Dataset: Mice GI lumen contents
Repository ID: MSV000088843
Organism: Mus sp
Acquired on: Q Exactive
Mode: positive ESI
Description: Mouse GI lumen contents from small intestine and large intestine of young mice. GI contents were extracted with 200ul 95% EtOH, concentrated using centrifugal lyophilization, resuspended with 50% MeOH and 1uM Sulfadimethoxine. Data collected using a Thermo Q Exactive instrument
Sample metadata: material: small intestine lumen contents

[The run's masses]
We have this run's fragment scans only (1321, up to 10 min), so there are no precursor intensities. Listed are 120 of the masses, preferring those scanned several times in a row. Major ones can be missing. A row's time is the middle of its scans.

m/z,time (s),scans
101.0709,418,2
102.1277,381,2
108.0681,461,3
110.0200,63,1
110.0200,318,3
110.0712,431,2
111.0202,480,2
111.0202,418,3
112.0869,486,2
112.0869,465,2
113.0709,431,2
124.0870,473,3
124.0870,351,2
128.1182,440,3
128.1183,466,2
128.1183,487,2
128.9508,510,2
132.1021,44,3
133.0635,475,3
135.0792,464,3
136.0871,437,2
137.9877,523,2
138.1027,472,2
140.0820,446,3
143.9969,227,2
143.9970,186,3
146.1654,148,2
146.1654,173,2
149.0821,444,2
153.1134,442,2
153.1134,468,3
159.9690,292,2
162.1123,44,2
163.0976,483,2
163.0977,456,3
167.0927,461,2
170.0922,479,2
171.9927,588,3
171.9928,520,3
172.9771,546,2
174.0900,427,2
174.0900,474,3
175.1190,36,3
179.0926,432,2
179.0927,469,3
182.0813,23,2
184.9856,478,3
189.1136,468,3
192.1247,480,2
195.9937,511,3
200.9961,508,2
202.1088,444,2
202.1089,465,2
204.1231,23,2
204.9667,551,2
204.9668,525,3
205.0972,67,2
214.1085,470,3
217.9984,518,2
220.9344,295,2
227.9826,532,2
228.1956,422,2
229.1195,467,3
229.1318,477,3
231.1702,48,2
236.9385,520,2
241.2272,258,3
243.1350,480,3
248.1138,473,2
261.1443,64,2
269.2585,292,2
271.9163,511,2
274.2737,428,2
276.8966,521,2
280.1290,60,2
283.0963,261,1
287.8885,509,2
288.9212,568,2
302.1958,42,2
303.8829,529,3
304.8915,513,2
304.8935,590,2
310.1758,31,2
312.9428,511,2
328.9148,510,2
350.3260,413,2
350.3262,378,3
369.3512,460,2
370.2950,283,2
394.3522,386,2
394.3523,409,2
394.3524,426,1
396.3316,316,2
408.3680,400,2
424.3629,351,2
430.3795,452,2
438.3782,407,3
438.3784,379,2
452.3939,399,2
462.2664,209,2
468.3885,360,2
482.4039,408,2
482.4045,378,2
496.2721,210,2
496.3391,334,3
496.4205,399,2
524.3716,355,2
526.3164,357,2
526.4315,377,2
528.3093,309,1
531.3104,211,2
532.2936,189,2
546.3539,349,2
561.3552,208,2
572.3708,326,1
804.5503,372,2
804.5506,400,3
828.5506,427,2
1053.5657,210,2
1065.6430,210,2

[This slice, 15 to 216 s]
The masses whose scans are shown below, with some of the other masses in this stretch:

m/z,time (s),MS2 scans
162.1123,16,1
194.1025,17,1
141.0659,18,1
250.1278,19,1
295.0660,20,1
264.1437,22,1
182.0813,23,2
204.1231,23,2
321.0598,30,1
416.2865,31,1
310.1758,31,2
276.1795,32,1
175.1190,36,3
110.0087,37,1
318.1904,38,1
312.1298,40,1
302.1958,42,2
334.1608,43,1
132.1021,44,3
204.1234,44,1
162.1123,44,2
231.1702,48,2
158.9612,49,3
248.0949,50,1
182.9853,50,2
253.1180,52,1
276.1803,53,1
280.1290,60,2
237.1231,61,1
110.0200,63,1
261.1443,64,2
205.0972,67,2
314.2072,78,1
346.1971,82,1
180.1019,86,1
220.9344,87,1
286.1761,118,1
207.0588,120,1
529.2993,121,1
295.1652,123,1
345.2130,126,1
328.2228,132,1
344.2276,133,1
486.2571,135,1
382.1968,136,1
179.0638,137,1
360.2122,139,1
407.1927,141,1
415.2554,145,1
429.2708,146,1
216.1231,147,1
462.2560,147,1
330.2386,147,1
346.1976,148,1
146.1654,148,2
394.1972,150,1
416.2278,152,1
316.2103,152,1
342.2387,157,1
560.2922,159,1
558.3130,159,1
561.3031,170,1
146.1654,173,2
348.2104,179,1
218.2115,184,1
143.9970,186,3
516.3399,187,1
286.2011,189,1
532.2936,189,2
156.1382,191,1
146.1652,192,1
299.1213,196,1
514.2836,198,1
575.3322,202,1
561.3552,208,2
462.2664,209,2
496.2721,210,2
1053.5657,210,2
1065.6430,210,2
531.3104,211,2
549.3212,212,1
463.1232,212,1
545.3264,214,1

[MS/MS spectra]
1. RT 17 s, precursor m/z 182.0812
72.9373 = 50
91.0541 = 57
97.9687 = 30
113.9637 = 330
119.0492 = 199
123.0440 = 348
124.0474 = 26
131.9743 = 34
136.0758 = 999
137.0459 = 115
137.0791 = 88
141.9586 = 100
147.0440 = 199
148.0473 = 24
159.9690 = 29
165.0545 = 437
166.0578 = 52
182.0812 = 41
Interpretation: [M+H]+ of C9H11NO3, probably Tyrosine, NC(Cc1ccc(O)cc1)C(=O)O. Confidence 0.88. Class: Carboxylic acids and derivatives.
Peak formulas, by exact mass:
  m/z 91.0541 C7H7+ benzyl/tropylium
  m/z 119.0492 C8H7O+ (loss of CH5NO2)
  m/z 123.0440 C7H7O2+ (loss of C2H5NO)
  m/z 136.0758 C8H10NO+ tyrosine immonium
  m/z 147.0440 C9H7O2+ (loss of H2O + NH3)
  m/z 165.0545 C9H9O3+ (loss of NH3)
  m/z 182.0812 precursor
Candidates for C9H11NO3 [M+H]+, with the chance of each:
  Tyrosine, NC(Cc1ccc(O)cc1)C(=O)O: 0.88
  none of these: 0.12

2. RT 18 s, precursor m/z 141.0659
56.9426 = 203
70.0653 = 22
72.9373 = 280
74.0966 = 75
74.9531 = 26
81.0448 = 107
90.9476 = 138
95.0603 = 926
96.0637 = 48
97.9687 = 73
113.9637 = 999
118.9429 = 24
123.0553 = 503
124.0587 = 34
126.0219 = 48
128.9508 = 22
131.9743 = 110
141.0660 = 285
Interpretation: Tentative composition C6H9N2O2+.

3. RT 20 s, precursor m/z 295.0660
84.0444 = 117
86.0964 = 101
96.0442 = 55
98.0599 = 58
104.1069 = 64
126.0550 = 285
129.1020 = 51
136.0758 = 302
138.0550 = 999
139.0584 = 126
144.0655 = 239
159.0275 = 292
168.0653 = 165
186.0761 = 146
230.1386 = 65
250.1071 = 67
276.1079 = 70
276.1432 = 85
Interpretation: Tentative composition C10H8N8NaO2+. A better scan would help confirm this.

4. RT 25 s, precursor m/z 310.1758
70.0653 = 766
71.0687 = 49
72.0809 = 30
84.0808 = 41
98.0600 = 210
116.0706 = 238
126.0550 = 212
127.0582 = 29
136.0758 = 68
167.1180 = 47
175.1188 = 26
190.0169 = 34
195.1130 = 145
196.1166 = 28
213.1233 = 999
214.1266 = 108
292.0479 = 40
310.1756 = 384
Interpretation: Likely Pro-Pro-Pro, O=C(O)C1CCCN1C(=O)C1CCCN1C(=O)C1CCCN1 or a close isomer (C15H23N3O4, [M+H]+). Confidence 0.77. Class: Polypeptides.
Peak formulas, by exact mass:
  m/z 70.0653 C4H8N+
  m/z 84.0808 C5H10N+
  m/z 98.0600 C5H8NO+
  m/z 116.0706 C5H10NO2+
  m/z 126.0550 C6H8NO2+
  m/z 136.0758 C8H10NO+
  m/z 167.1180 C9H15N2O+
  m/z 195.1130 C10H15N2O2+
  m/z 213.1233 C10H17N2O3+ (loss of C5H7NO)
  m/z 310.1756 precursor

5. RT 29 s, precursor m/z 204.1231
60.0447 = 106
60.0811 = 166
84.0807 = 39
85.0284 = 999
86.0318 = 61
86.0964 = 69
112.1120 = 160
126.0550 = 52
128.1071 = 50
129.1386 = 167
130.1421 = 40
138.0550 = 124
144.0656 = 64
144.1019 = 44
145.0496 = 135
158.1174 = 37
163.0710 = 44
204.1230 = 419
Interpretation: The ion is C9H18NO4+. A better scan would help confirm this. Confidence 0.98.
Peak formulas, by exact mass:
  m/z 60.0447 C2H6NO+
  m/z 60.0811 C3H10N+
  m/z 85.0284 C4H5O2+
  m/z 86.0964 C5H12N+
  m/z 112.1120 C7H14N+ (loss of C2H4O4)
  m/z 126.0550 C6H8NO2+
  m/z 128.1071 C7H14NO+ (loss of C2H4O3)
  m/z 138.0550 C7H8NO2+
  m/z 144.0656 C6H10NO3+ (loss of C3H8O)
  m/z 144.1019 C7H14NO2+ (loss of C2H4O2)
  m/z 145.0496 C6H9O4+ (loss of C3H9N)
  m/z 204.1230 precursor

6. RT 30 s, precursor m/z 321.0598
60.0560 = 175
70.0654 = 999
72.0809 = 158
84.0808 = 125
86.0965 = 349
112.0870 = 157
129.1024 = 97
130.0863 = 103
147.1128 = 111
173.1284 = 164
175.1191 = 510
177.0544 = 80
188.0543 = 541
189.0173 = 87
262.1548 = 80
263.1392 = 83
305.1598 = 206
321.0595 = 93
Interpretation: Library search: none. No formula scored well. Small ions: 130.0863 C6H12NO2+, 129.1024 C6H13N2O+, 112.0870 C5H10N3+, 86.0965 C5H12N+, 84.0808 C5H10N+, 72.0809 C4H10N+, 70.0654 C4H8N+. Commonly read as 86.0965 (leucine or isoleucine immonium), 70.0654 (proline immonium), though other structures fit.

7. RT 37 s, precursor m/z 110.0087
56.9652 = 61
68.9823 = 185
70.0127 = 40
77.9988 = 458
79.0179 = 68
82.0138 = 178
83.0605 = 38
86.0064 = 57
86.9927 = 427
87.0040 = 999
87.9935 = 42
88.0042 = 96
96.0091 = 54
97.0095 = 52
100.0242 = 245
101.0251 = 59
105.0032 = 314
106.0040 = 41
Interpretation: Reads as magnesium adduct ion (MgC3H4NO2+). Confidence 0.96.

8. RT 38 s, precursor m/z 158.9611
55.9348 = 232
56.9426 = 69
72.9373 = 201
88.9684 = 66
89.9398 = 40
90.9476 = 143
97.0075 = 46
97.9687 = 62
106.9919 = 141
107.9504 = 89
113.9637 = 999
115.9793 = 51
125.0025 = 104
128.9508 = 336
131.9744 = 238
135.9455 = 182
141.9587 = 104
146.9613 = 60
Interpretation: Reads as inorganic or metal-containing ion. Confidence 0.80.

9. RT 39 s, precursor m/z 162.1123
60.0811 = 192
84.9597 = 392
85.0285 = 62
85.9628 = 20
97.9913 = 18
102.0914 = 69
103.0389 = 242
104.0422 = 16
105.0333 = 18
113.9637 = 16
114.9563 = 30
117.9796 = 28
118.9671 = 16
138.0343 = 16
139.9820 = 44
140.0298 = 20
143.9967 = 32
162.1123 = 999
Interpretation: The ion is C7H16NO3+. Confidence 1.00. Class: Organonitrogen compounds.
Peak formulas, by exact mass:
  m/z 60.0811 C3H10N+
  m/z 85.0285 C4H5O2+
  m/z 102.0914 C5H12NO+ (loss of C2H4O2)
  m/z 103.0389 C4H7O3+ (loss of C3H9N)
  m/z 162.1123 precursor

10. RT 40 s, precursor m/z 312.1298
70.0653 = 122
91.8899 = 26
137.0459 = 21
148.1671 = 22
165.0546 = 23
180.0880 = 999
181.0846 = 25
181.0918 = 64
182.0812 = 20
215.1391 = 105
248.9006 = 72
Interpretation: Tentatively N2,N2-Dimethylguanosine, CN(C)c1nc2c(ncn2C2OC(CO)C(O)C2O)c(=O)[nH]1 or a related isomer (C12H17N5O5, [M+H]+). Confidence 0.69. Class: Purine nucleosides.
Peak formulas, by exact mass:
  m/z 70.0653 C4H8N+
  m/z 180.0880 C7H10N5O+
Candidates for C12H17N5O5 [M+H]+, with the chance of each:
  N2,N2-Dimethylguanosine, CN(C)c1nc2c(ncn2C2OC(CO)C(O)C2O)c(=O)[nH]1: 0.23
  CCNc1nc2c(=O)[nH]cnc2n1C1OC(CO)C(O)C1O: 0.03
  OCCNc1ncnc2c1ncn2C1OC(CO)C(O)C1O: 0.03
  none of these: 0.71

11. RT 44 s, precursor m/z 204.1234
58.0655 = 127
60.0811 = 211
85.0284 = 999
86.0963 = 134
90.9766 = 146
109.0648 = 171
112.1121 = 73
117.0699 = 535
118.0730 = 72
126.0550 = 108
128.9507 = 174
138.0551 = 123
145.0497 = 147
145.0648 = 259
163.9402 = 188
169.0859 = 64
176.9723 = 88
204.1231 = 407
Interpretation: Tentative composition C9H18NO4+. Confidence 0.90.
Peak formulas, by exact mass:
  m/z 58.0655 C3H8N+
  m/z 60.0811 C3H10N+
  m/z 85.0284 C4H5O2+
  m/z 86.0963 C5H12N+
  m/z 109.0648 C7H9O+
  m/z 112.1121 C7H14N+ (loss of C2H4O4)
  m/z 126.0550 C6H8NO2+
  m/z 138.0551 C7H8NO2+
  m/z 145.0497 C6H9O4+ (loss of C3H9N)
  m/z 169.0859 C9H13O3+ (loss of H2O + NH3)
  m/z 204.1231 precursor

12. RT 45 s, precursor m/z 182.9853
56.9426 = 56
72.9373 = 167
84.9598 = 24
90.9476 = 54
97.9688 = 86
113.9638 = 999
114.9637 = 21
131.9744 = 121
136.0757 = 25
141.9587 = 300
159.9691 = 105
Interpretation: Reads as inorganic or metal-containing ion. Confidence 0.80.

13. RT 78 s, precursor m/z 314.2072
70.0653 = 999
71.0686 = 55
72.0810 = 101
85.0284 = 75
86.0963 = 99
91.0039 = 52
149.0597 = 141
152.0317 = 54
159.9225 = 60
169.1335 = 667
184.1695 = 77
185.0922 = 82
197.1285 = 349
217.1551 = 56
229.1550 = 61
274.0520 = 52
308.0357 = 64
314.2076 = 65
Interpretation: Likely Pro-Val-Val, CC(C)C(NC(=O)C(NC(=O)C1CCCN1)C(C)C)C(=O)O or a close isomer (C15H27N3O4, [M+H]+). Confidence 0.72.
Peak formulas, by exact mass:
  m/z 70.0653 C4H8N+
  m/z 72.0810 C4H10N+
  m/z 85.0284 C4H5O2+
  m/z 86.0963 C5H12N+
  m/z 149.0597 C9H9O2+
  m/z 169.1335 C9H17N2O+
  m/z 184.1695 C11H22NO+
  m/z 185.0922 C8H13N2O3+
  m/z 197.1285 C10H17N2O2+
  m/z 217.1551 C10H21N2O3+ (loss of C5H7NO)
  m/z 229.1550 C11H21N2O3+ (loss of C4H7NO)
  m/z 314.2076 precursor

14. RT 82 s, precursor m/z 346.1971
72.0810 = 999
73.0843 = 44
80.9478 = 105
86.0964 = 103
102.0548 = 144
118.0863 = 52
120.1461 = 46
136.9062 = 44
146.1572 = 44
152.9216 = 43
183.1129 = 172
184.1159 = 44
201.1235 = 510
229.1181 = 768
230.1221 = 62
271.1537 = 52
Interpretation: Likely formula C15H27N3O6 ([M+H]+, ion C15H28N3O6+). Confidence 0.99.
Peak formulas, by exact mass:
  m/z 72.0810 C4H10N+
  m/z 86.0964 C5H12N+
  m/z 102.0548 C4H8NO2+
  m/z 118.0863 C5H12NO2+
  m/z 183.1129 C9H15N2O2+
  m/z 201.1235 C9H17N2O3+
  m/z 229.1181 C10H17N2O4+
  m/z 271.1537 C14H23O5+ (loss of CH5N3O)
Candidates for C15H27N3O6 [M+H]+, with the chance of each:
  Val-Glu-Val, CC(C)C(N)C(=O)NC(CCC(=O)O)C(=O)NC(C(=O)O)C(C)C: 0.28
  Glu-Val-Val, CC(C)C(NC(=O)C(NC(=O)C(N)CCC(=O)O)C(C)C)C(=O)O: 0.10
  none of these: 0.62

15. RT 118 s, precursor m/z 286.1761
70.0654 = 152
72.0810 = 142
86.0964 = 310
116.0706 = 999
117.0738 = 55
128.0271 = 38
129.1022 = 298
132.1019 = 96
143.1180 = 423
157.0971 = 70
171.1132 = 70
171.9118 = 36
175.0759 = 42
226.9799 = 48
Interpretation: Tentatively Gly-Ile-Pro, CCC(C)C(NC(=O)CN)C(=O)N1CCCC1C(=O)O or a related isomer (C13H23N3O4, [M+H]+). Confidence 0.51. Class: Carboxylic acids and derivatives.
Peak formulas, by exact mass:
  m/z 70.0654 C4H8N+
  m/z 72.0810 C4H10N+
  m/z 86.0964 C5H12N+
  m/z 116.0706 C5H10NO2+
  m/z 129.1022 C6H13N2O+
  m/z 132.1019 C6H14NO2+
  m/z 143.1180 C7H15N2O+
  m/z 157.0971 C7H13N2O2+
  m/z 171.1132 C8H15N2O2+
  m/z 175.0759 C11H11O2+

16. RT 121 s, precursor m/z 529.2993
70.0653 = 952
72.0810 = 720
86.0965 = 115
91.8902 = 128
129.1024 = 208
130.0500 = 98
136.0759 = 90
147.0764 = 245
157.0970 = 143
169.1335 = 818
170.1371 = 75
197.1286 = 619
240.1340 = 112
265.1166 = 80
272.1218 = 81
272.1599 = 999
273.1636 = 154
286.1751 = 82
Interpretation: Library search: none. Formula candidates: C26H42N4NaO6+ 0.12. Small ions: 169.1335 C9H17N2O+, 157.0970 C7H13N2O2+, 147.0764 C5H11N2O3+, 136.0759 C8H10NO+, 130.0500 C5H8NO3+, 129.1024 C6H13N2O+, 86.0965 C5H12N+, 72.0810 C4H10N+, 70.0653 C4H8N+. Commonly read as 70.0653 (proline immonium), though other structures fit.

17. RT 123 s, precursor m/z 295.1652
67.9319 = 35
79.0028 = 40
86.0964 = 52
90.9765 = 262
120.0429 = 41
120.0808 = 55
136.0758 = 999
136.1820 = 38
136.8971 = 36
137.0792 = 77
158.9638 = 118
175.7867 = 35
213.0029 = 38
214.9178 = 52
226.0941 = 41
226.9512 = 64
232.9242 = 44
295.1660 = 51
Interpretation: Likely H-Tyr-Ile-OH, CCC(C)C(NC(=O)C(N)Cc1ccc(O)cc1)C(=O)O or a close isomer (C15H22N2O4, [M+H]+). Confidence 0.77.
Peak formulas, by exact mass:
  m/z 86.0964 C5H12N+
  m/z 120.0808 C8H10N+
  m/z 136.0758 C8H10NO+
  m/z 295.1660 precursor

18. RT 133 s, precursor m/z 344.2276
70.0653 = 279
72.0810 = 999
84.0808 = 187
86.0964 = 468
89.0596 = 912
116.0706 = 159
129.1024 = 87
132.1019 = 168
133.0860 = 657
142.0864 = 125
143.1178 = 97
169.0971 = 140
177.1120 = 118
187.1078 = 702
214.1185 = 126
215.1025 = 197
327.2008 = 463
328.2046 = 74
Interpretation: The ion is C14H34NO8+. Confidence 0.98. Class: Organooxygen compounds. A better scan would help confirm this.
Peak formulas, by exact mass:
  m/z 89.0596 C4H9O2+
  m/z 133.0860 C6H13O3+
  m/z 177.1120 C8H17O4+
  m/z 327.2008 C14H31O8+ (loss of NH3)

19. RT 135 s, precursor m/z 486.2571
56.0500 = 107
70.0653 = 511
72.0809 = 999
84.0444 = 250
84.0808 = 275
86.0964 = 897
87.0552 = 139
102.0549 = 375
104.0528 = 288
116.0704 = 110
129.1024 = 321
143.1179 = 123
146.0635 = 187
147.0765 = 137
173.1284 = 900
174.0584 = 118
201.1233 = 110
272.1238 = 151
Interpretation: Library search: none. Formula candidates: C22H40N5O3S2+ 0.08. Small ions: 173.1284 C8H17N2O2+, 147.0765 C5H11N2O3+, 143.1179 C7H15N2O+, 129.1024 C6H13N2O+, 116.0704 C5H10NO2+, 102.0549 C4H8NO2+, 87.0552 C3H7N2O+, 86.0964 C5H12N+, 84.0808 C5H10N+, 84.0444 C4H6NO+, 72.0809 C4H10N+, 70.0653 C4H8N+, 56.0500 C3H6N+. Commonly read as 86.0964 (leucine or isoleucine immonium), 84.0808 (lysine or pipecolate immonium), 84.0444 (glutamate or glutamine fragment), though other structures fit.

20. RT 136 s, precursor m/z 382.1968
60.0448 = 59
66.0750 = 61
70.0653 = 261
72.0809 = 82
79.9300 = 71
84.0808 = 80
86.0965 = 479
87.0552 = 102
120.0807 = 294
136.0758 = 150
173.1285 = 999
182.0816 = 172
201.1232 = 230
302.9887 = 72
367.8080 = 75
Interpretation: Likely formula C18H27N3O6 ([M+H]+, ion C18H28N3O6+). Confidence 0.97. Class: Polypeptides.
Peak formulas, by exact mass:
  m/z 60.0448 C2H6NO+
  m/z 70.0653 C4H8N+
  m/z 72.0809 C4H10N+
  m/z 84.0808 C5H10N+
  m/z 86.0965 C5H12N+
  m/z 87.0552 C3H7N2O+
  m/z 120.0807 C8H10N+
  m/z 136.0758 C8H10NO+
  m/z 173.1285 C8H17N2O2+
  m/z 182.0816 C9H12NO3+
  m/z 201.1232 C9H17N2O3+

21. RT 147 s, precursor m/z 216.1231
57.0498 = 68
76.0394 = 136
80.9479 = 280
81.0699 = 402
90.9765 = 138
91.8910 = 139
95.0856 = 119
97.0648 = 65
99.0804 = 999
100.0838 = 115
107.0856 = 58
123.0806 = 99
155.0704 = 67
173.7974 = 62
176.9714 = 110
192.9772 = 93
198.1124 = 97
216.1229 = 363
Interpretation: Likely formula C10H17NO4 ([M+H]+, ion C10H18NO4+). Confidence 0.85. Class: Carboxylic acids and derivatives.
Peak formulas, by exact mass:
  m/z 76.0394 C2H6NO2+
  m/z 81.0699 C6H9+
  m/z 95.0856 C7H11+
  m/z 97.0648 C6H9O+
  m/z 99.0804 C6H11O+
  m/z 107.0856 C8H11+
  m/z 123.0806 C8H11O+ (loss of C2H7NO3)
  m/z 155.0704 C8H11O3+ (loss of C2H7NO)
  m/z 198.1124 C10H16NO3+ (loss of H2O)
  m/z 216.1229 precursor

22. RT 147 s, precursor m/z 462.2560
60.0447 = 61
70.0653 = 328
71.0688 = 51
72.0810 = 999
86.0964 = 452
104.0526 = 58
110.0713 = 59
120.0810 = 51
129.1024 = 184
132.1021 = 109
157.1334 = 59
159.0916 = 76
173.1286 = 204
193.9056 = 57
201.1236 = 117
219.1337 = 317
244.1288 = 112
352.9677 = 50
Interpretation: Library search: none. Formula candidates: C19H36N5O8+ 0.19. Small ions: 173.1286 C8H17N2O2+, 159.0916 C10H11N2+, 157.1334 C8H17N2O+, 132.1021 C6H14NO2+, 129.1024 C6H13N2O+, 120.0810 C8H10N+, 110.0713 C5H8N3+, 86.0964 C5H12N+, 72.0810 C4H10N+, 70.0653 C4H8N+, 60.0447 C2H6NO+. Commonly read as 86.0964 (leucine or isoleucine immonium), 70.0653 (proline immonium), though other structures fit.

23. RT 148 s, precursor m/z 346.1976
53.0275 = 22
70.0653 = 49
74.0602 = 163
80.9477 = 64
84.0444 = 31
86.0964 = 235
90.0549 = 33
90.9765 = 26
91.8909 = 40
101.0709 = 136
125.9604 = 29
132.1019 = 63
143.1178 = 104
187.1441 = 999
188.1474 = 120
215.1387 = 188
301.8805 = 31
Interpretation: Tentative composition C15H28N3O6+. Confidence 0.66.
Peak formulas, by exact mass:
  m/z 70.0653 C4H8N+
  m/z 74.0602 C3H8NO+
  m/z 86.0964 C5H12N+
  m/z 101.0709 C4H9N2O+
  m/z 132.1019 C6H14NO2+
  m/z 143.1178 C7H15N2O+
  m/z 187.1441 C9H19N2O2+
  m/z 215.1387 C10H19N2O3+
Candidates for C15H27N3O6 [M+H]+, with the chance of each:
  CCC(C)C(NC(=O)C(NC(=O)C(C)NC(C)=O)C(C)O)C(=O)O (in silico): 0.12
  none of these: 0.88

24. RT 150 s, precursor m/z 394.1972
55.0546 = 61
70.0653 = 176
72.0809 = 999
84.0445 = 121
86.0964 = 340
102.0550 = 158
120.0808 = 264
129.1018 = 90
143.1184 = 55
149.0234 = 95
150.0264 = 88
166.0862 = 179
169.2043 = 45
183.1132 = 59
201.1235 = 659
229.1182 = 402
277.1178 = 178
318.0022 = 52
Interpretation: Tentatively Val-Glu-Phe, CC(C)C(N)C(=O)NC(CCC(=O)O)C(=O)NC(Cc1ccccc1)C(=O)O or a related isomer (C19H27N3O6, [M+H]+). Confidence 0.70. Class: Carboxylic acids and derivatives.
Peak formulas, by exact mass:
  m/z 55.0546 C4H7+
  m/z 70.0653 C4H8N+
  m/z 72.0809 C4H10N+
  m/z 84.0445 C4H6NO+
  m/z 86.0964 C5H12N+
  m/z 102.0550 C4H8NO2+
  m/z 120.0808 C8H10N+
  m/z 129.1018 C6H13N2O+
  m/z 143.1184 C7H15N2O+
  m/z 149.0234 C8H5O3+
  m/z 166.0862 C9H12NO2+
  m/z 183.1132 C9H15N2O2+
  m/z 201.1235 C9H17N2O3+
  m/z 229.1182 C10H17N2O4+
  m/z 277.1178 C14H17N2O4+

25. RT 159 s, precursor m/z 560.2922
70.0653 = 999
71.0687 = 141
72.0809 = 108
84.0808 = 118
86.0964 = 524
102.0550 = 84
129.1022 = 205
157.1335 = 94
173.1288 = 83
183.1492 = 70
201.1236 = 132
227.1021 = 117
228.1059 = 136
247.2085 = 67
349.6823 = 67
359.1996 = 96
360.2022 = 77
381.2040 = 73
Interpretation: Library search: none. No formula scored well. Small ions: 173.1288 C8H17N2O2+, 157.1335 C8H17N2O+, 129.1022 C6H13N2O+, 102.0550 C4H8NO2+, 86.0964 C5H12N+, 84.0808 C5H10N+, 72.0809 C4H10N+, 70.0653 C4H8N+. Commonly read as 86.0964 (leucine or isoleucine immonium), 70.0653 (proline immonium), though other structures fit.

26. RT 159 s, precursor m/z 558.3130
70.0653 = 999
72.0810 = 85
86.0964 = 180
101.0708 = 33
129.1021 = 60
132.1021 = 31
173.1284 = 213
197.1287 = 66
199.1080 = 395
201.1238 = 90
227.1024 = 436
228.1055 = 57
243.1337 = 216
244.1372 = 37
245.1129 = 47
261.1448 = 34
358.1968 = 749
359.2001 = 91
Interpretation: Likely formula C25H43N5O9 ([M+H]+, ion C25H44N5O9+). Confidence 0.77.
Peak formulas, by exact mass:
  m/z 70.0653 C4H8N+
  m/z 72.0810 C4H10N+
  m/z 86.0964 C5H12N+
  m/z 129.1021 C6H13N2O+
  m/z 173.1284 C8H17N2O2+
  m/z 197.1287 C10H17N2O2+
  m/z 199.1080 C9H15N2O3+
  m/z 201.1238 C9H17N2O3+
  m/z 227.1024 C10H15N2O4+
  m/z 243.1337 C11H19N2O4+
  m/z 245.1129 C10H17N2O5+
  m/z 358.1968 C16H28N3O6+

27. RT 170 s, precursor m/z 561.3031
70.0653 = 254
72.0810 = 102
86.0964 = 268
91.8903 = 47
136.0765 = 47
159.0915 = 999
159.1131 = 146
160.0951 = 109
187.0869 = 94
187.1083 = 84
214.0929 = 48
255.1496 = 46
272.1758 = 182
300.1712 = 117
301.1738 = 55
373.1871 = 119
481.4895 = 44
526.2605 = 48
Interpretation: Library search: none. Formula candidates: C27H41N6O7+ 0.09. Small ions: 159.1131 C7H15N2O2+, 159.0915 C10H11N2+, 86.0964 C5H12N+, 72.0810 C4H10N+, 70.0653 C4H8N+. Commonly read as 159.0915 (tryptophan immonium), 86.0964 (leucine or isoleucine immonium), 70.0653 (proline immonium), though other structures fit.

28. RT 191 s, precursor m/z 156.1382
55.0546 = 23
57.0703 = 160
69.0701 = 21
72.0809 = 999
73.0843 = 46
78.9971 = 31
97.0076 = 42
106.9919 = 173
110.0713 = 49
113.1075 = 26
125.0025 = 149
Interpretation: Likely formula C9H17NO ([M+H]+, ion C9H18NO+). Confidence 0.81.
Peak formulas, by exact mass:
  m/z 57.0703 C4H9+ (loss of C5H9NO)
  m/z 72.0809 C4H10N+ (loss of C5H8O)

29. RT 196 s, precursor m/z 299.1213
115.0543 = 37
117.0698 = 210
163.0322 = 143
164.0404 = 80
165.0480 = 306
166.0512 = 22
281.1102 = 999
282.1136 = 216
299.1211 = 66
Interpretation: Tentatively Cc1ccc2nc(SCC(C)(O)c3ccccc3)[nH]c2c1 (C17H18N2OS, [M+H]+). Confidence 0.63.
Peak formulas, by exact mass:
  m/z 117.0698 C9H9+
  m/z 163.0322 C8H7N2S+
  m/z 165.0480 C8H9N2S+
  m/z 281.1102 C17H17N2S+ (loss of H2O)
  m/z 299.1211 precursor
Candidates for C17H18N2OS [M+H]+, with the chance of each:
  Cc1ccc2nc(SCC(C)(O)c3ccccc3)[nH]c2c1: 0.63
  none of these: 0.37

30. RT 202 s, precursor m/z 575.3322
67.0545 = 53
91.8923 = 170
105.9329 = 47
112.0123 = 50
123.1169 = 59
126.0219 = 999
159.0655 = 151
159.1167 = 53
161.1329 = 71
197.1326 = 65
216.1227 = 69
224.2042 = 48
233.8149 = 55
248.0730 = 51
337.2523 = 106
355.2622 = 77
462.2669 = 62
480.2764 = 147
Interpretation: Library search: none. No formula scored well. Small ions: 161.1329 C12H17+, 159.1167 C12H15+, 159.0655 C7H11O4+, 123.1169 C9H15+, 67.0545 C5H7+.

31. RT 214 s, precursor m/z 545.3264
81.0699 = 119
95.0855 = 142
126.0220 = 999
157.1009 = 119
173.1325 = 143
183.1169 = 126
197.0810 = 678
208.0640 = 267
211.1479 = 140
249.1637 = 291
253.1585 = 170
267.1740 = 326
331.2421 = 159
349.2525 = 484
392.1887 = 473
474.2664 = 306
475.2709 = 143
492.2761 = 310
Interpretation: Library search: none. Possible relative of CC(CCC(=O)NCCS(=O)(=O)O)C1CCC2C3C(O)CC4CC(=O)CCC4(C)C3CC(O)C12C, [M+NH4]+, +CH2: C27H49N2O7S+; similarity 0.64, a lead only. Formula candidates: C27H49N2O7S+ 0.20. Small ions: 173.1325 C13H17+, 157.1009 C12H13+, 95.0855 C7H11+, 81.0699 C6H9+.

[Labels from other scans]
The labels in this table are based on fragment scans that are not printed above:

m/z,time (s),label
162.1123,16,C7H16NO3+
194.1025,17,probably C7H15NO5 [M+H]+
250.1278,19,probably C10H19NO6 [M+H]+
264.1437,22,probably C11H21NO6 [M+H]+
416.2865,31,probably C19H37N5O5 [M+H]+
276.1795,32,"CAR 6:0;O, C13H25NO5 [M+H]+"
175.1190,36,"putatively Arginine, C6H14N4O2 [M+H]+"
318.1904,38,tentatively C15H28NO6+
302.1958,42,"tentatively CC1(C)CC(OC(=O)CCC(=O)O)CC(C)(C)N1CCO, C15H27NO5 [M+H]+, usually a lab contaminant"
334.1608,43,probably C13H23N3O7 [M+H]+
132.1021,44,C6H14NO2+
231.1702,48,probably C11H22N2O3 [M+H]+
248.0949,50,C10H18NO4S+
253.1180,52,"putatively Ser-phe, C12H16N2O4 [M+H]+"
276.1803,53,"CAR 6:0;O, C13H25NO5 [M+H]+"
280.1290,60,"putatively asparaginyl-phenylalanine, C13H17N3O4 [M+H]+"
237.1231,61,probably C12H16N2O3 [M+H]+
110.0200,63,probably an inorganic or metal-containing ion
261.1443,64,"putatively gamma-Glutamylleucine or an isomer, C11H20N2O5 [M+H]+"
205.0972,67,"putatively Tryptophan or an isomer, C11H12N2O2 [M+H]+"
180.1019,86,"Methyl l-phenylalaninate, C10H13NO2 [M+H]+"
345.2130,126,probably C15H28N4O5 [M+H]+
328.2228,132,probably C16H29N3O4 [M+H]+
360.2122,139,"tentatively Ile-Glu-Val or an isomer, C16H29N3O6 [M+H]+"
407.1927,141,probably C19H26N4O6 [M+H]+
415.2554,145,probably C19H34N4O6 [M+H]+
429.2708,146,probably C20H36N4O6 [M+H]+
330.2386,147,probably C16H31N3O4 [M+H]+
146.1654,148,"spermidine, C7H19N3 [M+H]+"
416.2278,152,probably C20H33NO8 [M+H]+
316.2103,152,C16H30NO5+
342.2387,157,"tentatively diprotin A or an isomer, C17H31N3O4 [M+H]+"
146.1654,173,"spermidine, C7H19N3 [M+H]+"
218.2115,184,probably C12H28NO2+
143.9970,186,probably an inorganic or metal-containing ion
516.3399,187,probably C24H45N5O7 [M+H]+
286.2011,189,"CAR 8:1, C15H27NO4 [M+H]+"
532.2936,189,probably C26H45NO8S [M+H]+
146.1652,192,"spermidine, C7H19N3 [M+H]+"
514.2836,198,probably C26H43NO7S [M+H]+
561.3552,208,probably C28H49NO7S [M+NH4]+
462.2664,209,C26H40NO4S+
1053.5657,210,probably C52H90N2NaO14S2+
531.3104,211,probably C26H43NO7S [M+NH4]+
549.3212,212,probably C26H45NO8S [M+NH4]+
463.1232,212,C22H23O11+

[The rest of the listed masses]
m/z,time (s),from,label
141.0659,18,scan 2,tentatively C6H9N2O2+
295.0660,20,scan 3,tentatively C10H8N8NaO2+
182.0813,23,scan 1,"likely Tyrosine, C9H11NO3 [M+H]+"
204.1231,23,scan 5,probably C9H18NO4+
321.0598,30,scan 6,not assigned
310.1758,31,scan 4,"likely Pro-Pro-Pro or an isomer, C15H23N3O4 [M+H]+"
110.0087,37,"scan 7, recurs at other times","probably a magnesium adduct ion (perhaps background, or a peak's tail)"
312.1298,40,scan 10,"tentatively N2,N2-Dimethylguanosine or an isomer, C12H17N5O5 [M+H]+"
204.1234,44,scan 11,tentatively C9H18NO4+
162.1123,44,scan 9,C7H16NO3+
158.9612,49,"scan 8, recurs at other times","probably an inorganic or metal-containing ion (perhaps background, or a peak's tail)"
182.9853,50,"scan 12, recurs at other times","probably an inorganic or metal-containing ion (perhaps background, or a peak's tail)"
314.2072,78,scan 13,"likely Pro-Val-Val or an isomer, C15H27N3O4 [M+H]+"
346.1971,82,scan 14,probably C15H27N3O6 [M+H]+
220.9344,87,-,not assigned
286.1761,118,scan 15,"tentatively Gly-Ile-Pro or an isomer, C13H23N3O4 [M+H]+"
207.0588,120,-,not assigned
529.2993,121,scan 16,not assigned
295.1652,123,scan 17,"likely H-Tyr-Ile-OH or an isomer, C15H22N2O4 [M+H]+"
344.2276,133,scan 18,probably C14H34NO8+
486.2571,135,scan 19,not assigned
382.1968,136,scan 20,probably C18H27N3O6 [M+H]+
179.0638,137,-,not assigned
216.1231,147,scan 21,probably C10H17NO4 [M+H]+
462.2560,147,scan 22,not assigned
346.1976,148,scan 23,tentatively C15H28N3O6+
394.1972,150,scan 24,"tentatively Val-Glu-Phe or an isomer, C19H27N3O6 [M+H]+"
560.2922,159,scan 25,not assigned
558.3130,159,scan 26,probably C25H43N5O9 [M+H]+
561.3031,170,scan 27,not assigned
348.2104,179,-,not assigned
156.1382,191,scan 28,probably C9H17NO [M+H]+
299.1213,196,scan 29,"tentatively Cc1ccc2nc(SCC(C)(O)c3ccccc3)[nH]c2c1, C17H18N2OS [M+H]+"
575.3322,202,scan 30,not assigned
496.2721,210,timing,probably [M+H-2H2O]+ of the molecule that gives 549.3212 (C26H45NO8S)
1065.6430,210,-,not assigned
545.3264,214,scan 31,not assigned

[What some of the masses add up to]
- At 212 s, 2 masses probably come from one molecule, C26H45NO8S: 549.3212 [M+NH4]+ and 496.2721 [M+H-2H2O]+.